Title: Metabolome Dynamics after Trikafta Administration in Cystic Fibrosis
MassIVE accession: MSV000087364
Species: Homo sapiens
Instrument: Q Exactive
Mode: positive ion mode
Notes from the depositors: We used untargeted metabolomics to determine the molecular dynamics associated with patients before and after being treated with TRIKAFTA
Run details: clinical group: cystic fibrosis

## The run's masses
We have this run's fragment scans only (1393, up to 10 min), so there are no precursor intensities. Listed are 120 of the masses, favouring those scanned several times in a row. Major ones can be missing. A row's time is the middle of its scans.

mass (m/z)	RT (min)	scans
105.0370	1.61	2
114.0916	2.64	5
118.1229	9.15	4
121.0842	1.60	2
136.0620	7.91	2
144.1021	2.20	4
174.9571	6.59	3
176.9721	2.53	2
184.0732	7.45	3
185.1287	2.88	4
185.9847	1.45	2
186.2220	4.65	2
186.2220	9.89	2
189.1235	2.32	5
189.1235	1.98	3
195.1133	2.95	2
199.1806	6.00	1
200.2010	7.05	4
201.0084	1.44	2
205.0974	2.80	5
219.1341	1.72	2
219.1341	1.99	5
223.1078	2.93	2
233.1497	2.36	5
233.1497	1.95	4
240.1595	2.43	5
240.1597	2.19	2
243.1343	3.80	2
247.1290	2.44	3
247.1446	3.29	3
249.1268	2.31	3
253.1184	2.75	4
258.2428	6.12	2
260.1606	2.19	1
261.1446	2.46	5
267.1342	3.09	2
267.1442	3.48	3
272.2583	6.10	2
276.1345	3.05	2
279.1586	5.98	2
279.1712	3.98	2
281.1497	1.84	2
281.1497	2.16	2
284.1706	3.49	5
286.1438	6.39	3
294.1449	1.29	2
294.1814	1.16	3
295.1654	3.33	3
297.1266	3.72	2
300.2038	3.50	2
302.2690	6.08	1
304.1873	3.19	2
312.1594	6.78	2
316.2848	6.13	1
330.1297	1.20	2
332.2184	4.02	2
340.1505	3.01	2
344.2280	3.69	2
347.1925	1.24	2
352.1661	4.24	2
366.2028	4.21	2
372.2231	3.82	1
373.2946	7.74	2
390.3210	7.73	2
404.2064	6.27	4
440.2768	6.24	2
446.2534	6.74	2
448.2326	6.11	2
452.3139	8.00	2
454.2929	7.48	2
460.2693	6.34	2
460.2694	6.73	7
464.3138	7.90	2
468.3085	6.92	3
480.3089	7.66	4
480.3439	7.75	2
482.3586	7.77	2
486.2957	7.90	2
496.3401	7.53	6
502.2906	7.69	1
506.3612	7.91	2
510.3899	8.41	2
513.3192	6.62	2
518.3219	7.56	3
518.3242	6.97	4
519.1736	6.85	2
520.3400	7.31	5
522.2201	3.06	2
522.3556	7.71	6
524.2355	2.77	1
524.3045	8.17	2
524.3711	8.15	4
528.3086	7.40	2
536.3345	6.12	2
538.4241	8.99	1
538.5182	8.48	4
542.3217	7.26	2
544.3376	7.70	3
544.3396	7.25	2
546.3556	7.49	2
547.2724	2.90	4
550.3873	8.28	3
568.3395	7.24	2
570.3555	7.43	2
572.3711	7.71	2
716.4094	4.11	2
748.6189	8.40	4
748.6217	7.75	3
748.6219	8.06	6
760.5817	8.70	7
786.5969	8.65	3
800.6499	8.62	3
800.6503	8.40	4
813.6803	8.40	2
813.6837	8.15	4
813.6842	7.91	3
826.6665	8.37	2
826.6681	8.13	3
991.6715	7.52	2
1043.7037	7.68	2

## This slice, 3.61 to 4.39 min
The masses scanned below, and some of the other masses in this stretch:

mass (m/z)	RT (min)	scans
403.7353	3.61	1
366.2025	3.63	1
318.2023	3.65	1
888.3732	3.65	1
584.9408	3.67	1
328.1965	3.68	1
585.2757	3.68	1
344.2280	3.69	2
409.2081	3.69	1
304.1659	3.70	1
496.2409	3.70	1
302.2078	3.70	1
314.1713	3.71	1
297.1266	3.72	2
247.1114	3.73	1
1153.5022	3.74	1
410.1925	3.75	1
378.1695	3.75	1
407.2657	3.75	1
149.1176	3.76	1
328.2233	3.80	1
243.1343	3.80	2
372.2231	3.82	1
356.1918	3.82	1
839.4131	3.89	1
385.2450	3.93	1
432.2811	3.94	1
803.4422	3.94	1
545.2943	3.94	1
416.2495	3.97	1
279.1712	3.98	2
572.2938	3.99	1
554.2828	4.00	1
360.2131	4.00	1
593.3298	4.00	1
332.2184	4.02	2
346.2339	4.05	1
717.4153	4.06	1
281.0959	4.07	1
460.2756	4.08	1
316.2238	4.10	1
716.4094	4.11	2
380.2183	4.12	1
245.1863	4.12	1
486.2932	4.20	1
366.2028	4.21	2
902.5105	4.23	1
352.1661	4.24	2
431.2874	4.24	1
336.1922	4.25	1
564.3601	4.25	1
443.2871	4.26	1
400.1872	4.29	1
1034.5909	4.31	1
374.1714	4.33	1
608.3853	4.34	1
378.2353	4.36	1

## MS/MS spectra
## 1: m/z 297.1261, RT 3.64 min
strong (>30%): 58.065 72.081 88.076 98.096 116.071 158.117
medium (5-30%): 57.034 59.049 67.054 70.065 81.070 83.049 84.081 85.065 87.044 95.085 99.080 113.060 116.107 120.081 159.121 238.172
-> [M+H]+ of C14H20N2O3S; probably H-Met-Phe-OH, CSCCC(N)C(=O)NC(Cc1ccccc1)C(=O)O or a near isomer. This scan alone may not settle the call.
Peak formulas, by exact mass:
  57.034: C3H5O+
  58.065: C3H8N+
  59.049: C3H7O+
  67.054: C5H7+
  70.065: C4H8N+
  72.081: C4H10N+
  81.070: C6H9+
  83.049: C5H7O+
  84.081: C5H10N+
  85.065: C5H9O+
  87.044: C4H7O2+
  88.076: C4H10NO+
  95.085: C7H11+
  98.096: C6H12N+
  99.080: C6H11O+
  113.060: C6H9O2+
  116.071: C5H10NO2+
  116.107: C6H14NO+
  120.081: C8H10N+
  158.117: C8H16NO2+

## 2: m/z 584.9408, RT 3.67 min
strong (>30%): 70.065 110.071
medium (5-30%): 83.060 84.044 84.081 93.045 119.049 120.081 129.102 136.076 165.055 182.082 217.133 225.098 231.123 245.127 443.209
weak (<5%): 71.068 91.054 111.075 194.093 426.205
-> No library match. Formula: undetermined. By mass alone: 136.076 C8H10NO+, 129.102 C6H13N2O+, 120.081 C8H10N+, 110.071 C5H8N3+, 93.045 C5H5N2+, 84.081 C5H10N+, 84.044 C4H6NO+, 83.060 C4H7N2+, 70.065 C4H8N+.

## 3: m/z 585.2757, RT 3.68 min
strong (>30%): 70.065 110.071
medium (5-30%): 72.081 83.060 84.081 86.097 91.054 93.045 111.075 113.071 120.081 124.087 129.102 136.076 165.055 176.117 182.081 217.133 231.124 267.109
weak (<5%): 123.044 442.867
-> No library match. Formula: undetermined. By mass alone: 136.076 C8H10NO+, 129.102 C6H13N2O+, 124.087 C6H10N3+, 120.081 C8H10N+, 113.071 C5H9N2O+, 110.071 C5H8N3+, 93.045 C5H5N2+, 91.054 C7H7+, 86.097 C5H12N+, 84.081 C5H10N+, 83.060 C4H7N2+, 72.081 C4H10N+, 70.065 C4H8N+.

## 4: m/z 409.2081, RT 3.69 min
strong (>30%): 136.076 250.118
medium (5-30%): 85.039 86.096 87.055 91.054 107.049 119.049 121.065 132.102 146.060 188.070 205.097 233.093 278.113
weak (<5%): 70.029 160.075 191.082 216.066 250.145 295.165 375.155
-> C19H29N4O6+; most likely C19H28N4O6 as [M+H]+. No structure assigned. Class: Polypeptides.
Ranked candidates for C19H28N4O6 [M+H]+:
  Asn-Tyr-Leu, CC(C)CC(NC(=O)C(Cc1ccc(O)cc1)NC(=O)C(N)CC(N)=O)C(=O)O: 7%
  Asn-Tyr-Ile, CCC(C)C(NC(=O)C(Cc1ccc(O)cc1)NC(=O)C(N)CC(N)=O)C(=O)O: 4%
  other: 89%
Peak formulas, by exact mass:
  85.039: C3H5N2O+
  86.096: C5H12N+
  87.055: C3H7N2O+
  91.054: C7H7+
  107.049: C7H7O+
  119.049: C8H7O+
  121.065: C8H9O+
  132.102: C6H14NO2+
  136.076: C8H10NO+
  146.060: C9H8NO+
  160.075: C10H10NO+
  188.070: C11H10NO2+
  191.082: C10H11N2O2+
  205.097: C11H13N2O2+
  233.093: C12H13N2O3+
  250.118: C12H16N3O3+
  278.113: C13H16N3O4+
  295.165: C15H23N2O4+

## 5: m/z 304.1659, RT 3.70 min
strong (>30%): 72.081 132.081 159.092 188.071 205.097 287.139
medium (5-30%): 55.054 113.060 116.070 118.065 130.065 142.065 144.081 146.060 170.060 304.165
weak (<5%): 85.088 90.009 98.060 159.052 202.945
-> [M+H]+ of C16H21N3O3; probably Val-trp, CC(C)C(N)C(=O)NC(Cc1c[nH]c2ccccc12)C(=O)O or a near isomer. Class: Carboxylic acids and derivatives.
Peak formulas, by exact mass:
  55.054: C4H7+
  72.081: C4H10N+
  113.060: C6H9O2+
  116.070: C5H10NO2+
  118.065: C8H8N+
  130.065: C9H8N+
  132.081: C9H10N+
  142.065: C10H8N+
  144.081: C10H10N+
  146.060: C9H8NO+
  159.092: C10H11N2+
  170.060: C11H8NO+
  188.071: C11H10NO2+
  205.097: C11H13N2O2+
  287.139: C16H19N2O3+
  304.165: C16H22N3O3+ (precursor)

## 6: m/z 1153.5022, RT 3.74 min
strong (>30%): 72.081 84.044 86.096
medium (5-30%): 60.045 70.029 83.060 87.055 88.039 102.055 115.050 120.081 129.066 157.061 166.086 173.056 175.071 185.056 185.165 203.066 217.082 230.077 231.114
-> Tentative composition C48H73N12O21+.
Peak formulas, by exact mass:
  60.045: C2H6NO+
  70.029: C3H4NO+
  72.081: C4H10N+
  83.060: C4H7N2+
  84.044: C4H6NO+
  86.096: C5H12N+
  87.055: C3H7N2O+
  88.039: C3H6NO2+
  102.055: C4H8NO2+
  115.050: C4H7N2O2+
  120.081: C8H10N+
  129.066: C5H9N2O2+
  157.061: C6H9N2O3+
  166.086: C9H12NO2+
  175.071: C6H11N2O4+
  185.056: C7H9N2O4+
  185.165: C10H21N2O+
  203.066: C7H11N2O5+
  217.082: C8H13N2O5+
  230.077: C8H12N3O5+

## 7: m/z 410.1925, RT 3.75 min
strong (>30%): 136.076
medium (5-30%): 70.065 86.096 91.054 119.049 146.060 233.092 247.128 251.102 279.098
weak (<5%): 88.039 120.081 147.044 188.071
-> [M+H]+ of C19H27N3O7; a weak lead is Tyr-Ile-Asp, CCC(C)C(NC(=O)C(N)Cc1ccc(O)cc1)C(=O)NC(CC(=O)O)C(=O)O or something close to it.
Peak formulas, by exact mass:
  70.065: C4H8N+
  86.096: C5H12N+
  91.054: C7H7+
  119.049: C8H7O+
  120.081: C8H10N+
  136.076: C8H10NO+
  146.060: C9H8NO+
  147.044: C9H7O2+
  188.071: C11H10NO2+
  233.092: C12H13N2O3+
  247.128: C10H19N2O5+
  251.102: C12H15N2O4+
  279.098: C13H15N2O5+

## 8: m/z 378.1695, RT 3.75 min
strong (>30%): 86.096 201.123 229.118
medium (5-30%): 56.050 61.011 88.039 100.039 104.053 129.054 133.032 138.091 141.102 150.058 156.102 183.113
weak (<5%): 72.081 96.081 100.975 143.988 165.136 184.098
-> [M+H]+ of C15H27N3O6S; a weak lead is Asp-Leu-Met, CSCCC(NC(=O)C(CC(C)C)NC(=O)C(N)CC(=O)O)C(=O)O or something close to it. Class: Polypeptides.
Ranked candidates for C15H27N3O6S [M+H]+:
  Asp-Leu-Met, CSCCC(NC(=O)C(CC(C)C)NC(=O)C(N)CC(=O)O)C(=O)O: 18%
  Asp-Ile-Met, CCC(C)C(NC(=O)C(N)CC(=O)O)C(=O)NC(CCSC)C(=O)O: 5%
  other: 77%
Peak formulas, by exact mass:
  56.050: C3H6N+
  61.011: C2H5S+
  72.081: C4H10N+
  86.096: C5H12N+
  88.039: C3H6NO2+
  96.081: C6H10N+
  100.039: C4H6NO2+
  104.053: C4H10NS+
  129.054: C6H9O3+
  133.032: C5H9O2S+
  138.091: C8H12NO+
  141.102: C7H13N2O+
  150.058: C5H12NO2S+
  156.102: C8H14NO2+
  183.113: C9H15N2O2+
  184.098: C9H14NO3+
  201.123: C9H17N2O3+
  229.118: C10H17N2O4+

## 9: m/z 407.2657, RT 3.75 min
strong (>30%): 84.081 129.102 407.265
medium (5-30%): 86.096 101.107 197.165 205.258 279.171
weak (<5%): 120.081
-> [M+H]+ of C21H34N4O4; a weak lead is Lys-Phe-Leu, CC(C)CC(NC(=O)C(Cc1ccccc1)NC(=O)C(N)CCCCN)C(=O)O or something close to it. Class: Polypeptides.
Ranked candidates for C21H34N4O4 [M+H]+:
  Lys-Phe-Leu, CC(C)CC(NC(=O)C(Cc1ccccc1)NC(=O)C(N)CCCCN)C(=O)O: 8%
  Lys-Phe-Ile, CCC(C)C(NC(=O)C(Cc1ccccc1)NC(=O)C(N)CCCCN)C(=O)O: 5%
  other: 87%
Peak formulas, by exact mass:
  84.081: C5H10N+
  86.096: C5H12N+
  101.107: C5H13N2+
  120.081: C8H10N+
  129.102: C6H13N2O+
  197.165: C11H21N2O+
  279.171: C15H23N2O3+
  407.265: C21H35N4O4+ (precursor)

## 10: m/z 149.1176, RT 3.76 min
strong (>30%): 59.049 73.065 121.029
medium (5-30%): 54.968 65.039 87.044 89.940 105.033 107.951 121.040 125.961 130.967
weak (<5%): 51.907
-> C7H17O3+; most likely C7H16O3 as [M+H]+. No structure assigned. Class: Organooxygen compounds.
Peak formulas, by exact mass:
  59.049: C3H7O+
  65.039: C5H5+
  73.065: C4H9O+
  87.044: C4H7O2+

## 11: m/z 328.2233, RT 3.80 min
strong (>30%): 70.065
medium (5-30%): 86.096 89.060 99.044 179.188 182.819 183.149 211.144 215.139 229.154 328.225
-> C16H30N3O4+; most likely C16H29N3O4 as [M+H]+. No structure assigned.
Ranked candidates for C16H29N3O4 [M+H]+:
  Ile-Pro-Val, CCC(C)C(N)C(=O)N1CCCC1C(=O)NC(C(=O)O)C(C)C: 13%
  other: 87%
Peak formulas, by exact mass:
  70.065: C4H8N+
  86.096: C5H12N+
  99.044: C5H7O2+
  183.149: C10H19N2O+
  211.144: C11H19N2O2+
  215.139: C10H19N2O3+
  229.154: C11H21N2O3+
  328.225: C16H30N3O4+ (precursor)

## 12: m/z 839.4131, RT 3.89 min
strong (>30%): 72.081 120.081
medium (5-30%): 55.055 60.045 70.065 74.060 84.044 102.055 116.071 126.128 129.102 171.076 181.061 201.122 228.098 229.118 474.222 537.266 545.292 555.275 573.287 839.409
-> Tentative composition C35H60N8NaO14+. This ion alone may not settle the call.
Peak formulas, by exact mass:
  55.055: C4H7+
  60.045: C2H6NO+
  70.065: C4H8N+
  72.081: C4H10N+
  74.060: C3H8NO+
  84.044: C4H6NO+
  102.055: C4H8NO2+
  116.071: C5H10NO2+
  120.081: C8H10N+
  126.128: C8H16N+
  129.102: C6H13N2O+
  171.076: C7H11N2O3+
  181.061: C8H9N2O3+
  839.409: C35H60N8NaO14+ (precursor)

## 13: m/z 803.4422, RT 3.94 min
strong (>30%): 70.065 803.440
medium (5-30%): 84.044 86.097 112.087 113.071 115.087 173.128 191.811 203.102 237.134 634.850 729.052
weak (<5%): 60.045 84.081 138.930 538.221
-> Tentative composition C37H59N10O10+. Class: Polypeptides.
Peak formulas, by exact mass:
  60.045: C2H6NO+
  70.065: C4H8N+
  84.044: C4H6NO+
  84.081: C5H10N+
  86.097: C5H12N+
  112.087: C5H10N3+
  113.071: C5H9N2O+
  115.087: C5H11N2O+
  173.128: C8H17N2O2+
  203.102: C8H15N2O4+
  803.440: C37H59N10O10+ (precursor)

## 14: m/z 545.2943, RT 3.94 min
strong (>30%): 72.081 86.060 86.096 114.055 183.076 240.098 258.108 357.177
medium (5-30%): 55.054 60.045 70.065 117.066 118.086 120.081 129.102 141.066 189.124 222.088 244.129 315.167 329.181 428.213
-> C23H41N6O9+; most likely C23H40N6O9 as [M+H]+. No structure assigned. Class: Polypeptides.
Ranked candidates for C23H40N6O9 [M+H]+:
  CC(=O)NC(C)C(=O)NC(CO)C(=O)NCC(=O)NC(C(=O)NC(C)C(=O)NC(C(=O)O)C(C)C)C(C)C (in silico): 18%
  other: 82%
Peak formulas, by exact mass:
  55.054: C4H7+
  60.045: C2H6NO+
  70.065: C4H8N+
  72.081: C4H10N+
  86.060: C4H8NO+
  86.096: C5H12N+
  114.055: C5H8NO2+
  117.066: C4H9N2O2+
  118.086: C5H12NO2+
  120.081: C8H10N+
  129.102: C6H13N2O+
  141.066: C6H9N2O2+
  183.076: C8H11N2O3+
  189.124: C8H17N2O3+
  240.098: C10H14N3O4+
  244.129: C10H18N3O4+
  258.108: C10H16N3O5+
  315.167: C13H23N4O5+
  357.177: C15H25N4O6+
  428.213: C18H30N5O7+

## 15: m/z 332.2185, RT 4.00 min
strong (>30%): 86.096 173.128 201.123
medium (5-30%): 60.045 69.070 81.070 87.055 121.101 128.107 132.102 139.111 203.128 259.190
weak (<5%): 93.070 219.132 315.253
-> C15H30N3O5+; most likely C15H29N3O5 as [M+H]+. No structure assigned. Class: Carboxylic acids and derivatives.
Ranked candidates for C15H29N3O5 [M+H]+:
  Ser-Ile-Ile, CCC(C)C(NC(=O)C(NC(=O)C(N)CO)C(C)CC)C(=O)O: 8%
  Ser-Leu-Ile, CCC(C)C(NC(=O)C(CC(C)C)NC(=O)C(N)CO)C(=O)O: 4%
  Ser-Ile-Leu, CCC(C)C(NC(=O)C(N)CO)C(=O)NC(CC(C)C)C(=O)O: 3%
  other: 85%
Peak formulas, by exact mass:
  60.045: C2H6NO+
  69.070: C5H9+
  81.070: C6H9+
  86.096: C5H12N+
  87.055: C3H7N2O+
  121.101: C9H13+
  128.107: C7H14NO+
  132.102: C6H14NO2+
  139.111: C9H15O+
  173.128: C8H17N2O2+
  201.123: C9H17N2O3+
  203.128: C10H19O4+
  259.190: C14H27O4+

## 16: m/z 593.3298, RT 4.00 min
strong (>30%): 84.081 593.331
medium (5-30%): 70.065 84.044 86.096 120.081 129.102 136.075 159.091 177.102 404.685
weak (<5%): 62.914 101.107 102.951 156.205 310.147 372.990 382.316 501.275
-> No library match. Candidate ion formulas, none certain: C28H45N6O8+, score 0.13. By mass alone: 159.091 C10H11N2+, 129.102 C6H13N2O+, 120.081 C8H10N+, 86.096 C5H12N+, 84.081 C5H10N+, 84.044 C4H6NO+, 70.065 C4H8N+.

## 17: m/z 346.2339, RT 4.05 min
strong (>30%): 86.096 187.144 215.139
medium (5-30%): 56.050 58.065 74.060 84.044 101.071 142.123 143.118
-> C16H32N3O5+; most likely C16H31N3O5 as [M+H]+. No structure assigned. Class: Polypeptides.
Ranked candidates for C16H31N3O5 [M+H]+:
  Thr-Ile-Ile, CCC(C)C(NC(=O)C(NC(=O)C(N)C(C)O)C(C)CC)C(=O)O: 13%
  Thr-Ile-Leu, CCC(C)C(NC(=O)C(N)C(C)O)C(=O)NC(CC(C)C)C(=O)O: 7%
  Thr-Leu-Ile, CCC(C)C(NC(=O)C(CC(C)C)NC(=O)C(N)C(C)O)C(=O)O: 5%
  other: 75%
Peak formulas, by exact mass:
  56.050: C3H6N+
  58.065: C3H8N+
  74.060: C3H8NO+
  84.044: C4H6NO+
  86.096: C5H12N+
  101.071: C4H9N2O+
  142.123: C8H16NO+
  143.118: C7H15N2O+
  187.144: C9H19N2O2+
  215.139: C10H19N2O3+

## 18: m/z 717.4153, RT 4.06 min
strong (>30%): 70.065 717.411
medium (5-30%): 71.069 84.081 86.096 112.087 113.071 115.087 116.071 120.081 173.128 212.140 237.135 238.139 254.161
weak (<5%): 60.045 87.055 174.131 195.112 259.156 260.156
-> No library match. Formula: undetermined. By mass alone: 173.128 C8H17N2O2+, 120.081 C8H10N+, 116.071 C5H10NO2+, 115.087 C5H11N2O+, 113.071 C5H9N2O+, 112.087 C5H10N3+, 86.096 C5H12N+, 84.081 C5H10N+, 70.065 C4H8N+.

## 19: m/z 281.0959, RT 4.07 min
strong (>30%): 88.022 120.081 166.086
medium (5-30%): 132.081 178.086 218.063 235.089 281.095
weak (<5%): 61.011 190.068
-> [M+H]+ of C13H16N2O3S; probably 3-phenyl-2-(1,3-thiazolidine-4-carbonylamino)propanoic acid, O=C(O)C(Cc1ccccc1)NC(=O)C1CSCN1 or a near isomer. Class: Carboxylic acids and derivatives.
Peak formulas, by exact mass:
  88.022: C3H6NS+
  120.081: C8H10N+
  132.081: C9H10N+
  166.086: C9H12NO2+
  178.086: C10H12NO2+
  218.063: C12H12NOS+
  235.089: C12H15N2OS+
  281.095: C13H17N2O3S+ (precursor)

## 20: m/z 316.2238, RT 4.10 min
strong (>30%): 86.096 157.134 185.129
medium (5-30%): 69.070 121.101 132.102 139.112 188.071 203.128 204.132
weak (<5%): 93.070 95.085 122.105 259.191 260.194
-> C15H30N3O4+; most likely C15H29N3O4 as [M+H]+. No structure assigned.
Peak formulas, by exact mass:
  69.070: C5H9+
  86.096: C5H12N+
  93.070: C7H9+
  121.101: C9H13+
  132.102: C6H14NO2+
  139.112: C9H15O+
  157.134: C8H17N2O+
  185.129: C9H17N2O2+
  203.128: C10H19O4+

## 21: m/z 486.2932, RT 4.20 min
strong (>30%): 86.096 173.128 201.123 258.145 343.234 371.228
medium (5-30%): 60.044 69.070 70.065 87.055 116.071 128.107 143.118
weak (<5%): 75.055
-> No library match. Candidate ion formulas, none certain: C22H40N5O7+, score 0.12. By mass alone: 173.128 C8H17N2O2+, 143.118 C7H15N2O+, 128.107 C7H14NO+, 116.071 C5H10NO2+, 87.055 C3H7N2O+, 86.096 C5H12N+, 70.065 C4H8N+, 69.070 C5H9+, 60.044 C2H6NO+.

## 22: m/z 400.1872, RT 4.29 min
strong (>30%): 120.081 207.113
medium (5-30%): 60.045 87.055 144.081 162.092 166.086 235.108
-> [M+H]+ of C21H25N3O5; probably Ser-Phe-Phe, NC(CO)C(=O)NC(Cc1ccccc1)C(=O)NC(Cc1ccccc1)C(=O)O or a near isomer.
Peak formulas, by exact mass:
  60.045: C2H6NO+
  87.055: C3H7N2O+
  120.081: C8H10N+
  144.081: C10H10N+
  162.092: C10H12NO+
  166.086: C9H12NO2+
  207.113: C11H15N2O2+
  235.108: C12H15N2O3+

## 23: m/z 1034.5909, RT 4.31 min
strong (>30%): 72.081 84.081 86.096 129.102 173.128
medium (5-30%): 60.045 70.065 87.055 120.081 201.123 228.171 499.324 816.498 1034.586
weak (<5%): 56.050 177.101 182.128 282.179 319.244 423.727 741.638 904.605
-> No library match. Formula: undetermined. By mass alone: 173.128 C8H17N2O2+, 129.102 C6H13N2O+, 120.081 C8H10N+, 87.055 C3H7N2O+, 86.096 C5H12N+, 84.081 C5H10N+, 72.081 C4H10N+, 70.065 C4H8N+, 60.045 C2H6NO+.

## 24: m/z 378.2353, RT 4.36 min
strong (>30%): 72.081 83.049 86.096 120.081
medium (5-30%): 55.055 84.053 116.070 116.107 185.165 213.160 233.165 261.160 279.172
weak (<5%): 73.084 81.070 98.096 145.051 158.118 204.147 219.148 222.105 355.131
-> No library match. Formula: undetermined. By mass alone: 120.081 C8H10N+, 116.107 C6H14NO+, 116.070 C5H10NO2+, 86.096 C5H12N+, 83.049 C5H7O+, 72.081 C4H10N+, 55.055 C4H7+.

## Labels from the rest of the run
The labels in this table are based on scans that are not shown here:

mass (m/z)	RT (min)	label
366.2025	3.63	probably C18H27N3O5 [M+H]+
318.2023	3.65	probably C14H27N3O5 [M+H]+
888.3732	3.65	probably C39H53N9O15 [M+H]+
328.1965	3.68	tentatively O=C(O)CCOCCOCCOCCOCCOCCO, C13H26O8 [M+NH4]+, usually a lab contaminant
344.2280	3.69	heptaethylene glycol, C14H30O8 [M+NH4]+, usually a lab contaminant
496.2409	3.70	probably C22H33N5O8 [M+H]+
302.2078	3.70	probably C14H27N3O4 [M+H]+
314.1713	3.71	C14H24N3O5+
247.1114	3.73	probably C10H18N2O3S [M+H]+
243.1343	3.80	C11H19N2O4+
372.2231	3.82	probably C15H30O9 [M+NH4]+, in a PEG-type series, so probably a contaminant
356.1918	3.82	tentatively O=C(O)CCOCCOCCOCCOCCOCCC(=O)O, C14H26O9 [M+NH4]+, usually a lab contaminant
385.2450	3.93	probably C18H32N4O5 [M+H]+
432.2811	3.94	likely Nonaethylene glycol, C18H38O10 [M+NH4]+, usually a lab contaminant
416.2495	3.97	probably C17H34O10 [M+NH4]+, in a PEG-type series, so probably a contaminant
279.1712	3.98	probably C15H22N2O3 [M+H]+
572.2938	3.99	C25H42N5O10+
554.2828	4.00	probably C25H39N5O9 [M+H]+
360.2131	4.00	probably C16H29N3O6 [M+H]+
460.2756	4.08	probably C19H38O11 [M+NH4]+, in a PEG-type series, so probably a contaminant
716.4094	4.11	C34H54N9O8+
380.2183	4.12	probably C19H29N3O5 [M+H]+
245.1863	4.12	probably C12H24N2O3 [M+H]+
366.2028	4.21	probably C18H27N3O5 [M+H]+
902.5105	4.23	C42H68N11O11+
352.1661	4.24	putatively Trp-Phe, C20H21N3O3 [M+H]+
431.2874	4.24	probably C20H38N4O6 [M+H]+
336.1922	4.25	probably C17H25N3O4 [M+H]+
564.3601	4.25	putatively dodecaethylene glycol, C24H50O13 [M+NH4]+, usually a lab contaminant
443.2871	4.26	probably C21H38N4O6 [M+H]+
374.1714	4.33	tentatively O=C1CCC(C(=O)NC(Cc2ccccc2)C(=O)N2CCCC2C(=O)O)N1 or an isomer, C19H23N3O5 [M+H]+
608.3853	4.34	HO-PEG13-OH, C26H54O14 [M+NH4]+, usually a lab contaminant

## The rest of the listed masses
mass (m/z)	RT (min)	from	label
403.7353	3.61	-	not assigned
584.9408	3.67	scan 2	not assigned
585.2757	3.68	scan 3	not assigned
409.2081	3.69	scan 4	probably C19H28N4O6 [M+H]+
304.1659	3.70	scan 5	likely Val-trp or an isomer, C16H21N3O3 [M+H]+
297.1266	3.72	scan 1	likely H-Met-Phe-OH or an isomer, C14H20N2O3S [M+H]+
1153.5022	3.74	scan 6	tentatively C48H73N12O21+
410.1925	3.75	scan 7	tentatively Tyr-Ile-Asp or an isomer, C19H27N3O7 [M+H]+
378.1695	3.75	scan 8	tentatively Asp-Leu-Met or an isomer, C15H27N3O6S [M+H]+
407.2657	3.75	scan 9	tentatively Lys-Phe-Leu or an isomer, C21H34N4O4 [M+H]+
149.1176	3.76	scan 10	probably C7H16O3 [M+H]+
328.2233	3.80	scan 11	probably C16H29N3O4 [M+H]+
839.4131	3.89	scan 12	tentatively C35H60N8NaO14+
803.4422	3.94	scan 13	tentatively C37H59N10O10+
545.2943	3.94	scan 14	probably C23H40N6O9 [M+H]+
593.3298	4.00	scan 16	not assigned
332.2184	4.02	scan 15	probably C15H29N3O5 [M+H]+
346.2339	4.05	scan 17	probably C16H31N3O5 [M+H]+
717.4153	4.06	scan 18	not assigned
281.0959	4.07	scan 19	likely 3-phenyl-2-(1,3-thiazolidine-4-carbonylamino)propanoic acid or an isomer, C13H16N2O3S [M+H]+
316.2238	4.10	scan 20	probably C15H29N3O4 [M+H]+
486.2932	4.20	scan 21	not assigned
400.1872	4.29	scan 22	likely Ser-Phe-Phe or an isomer, C21H25N3O5 [M+H]+
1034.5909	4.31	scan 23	not assigned
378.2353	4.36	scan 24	not assigned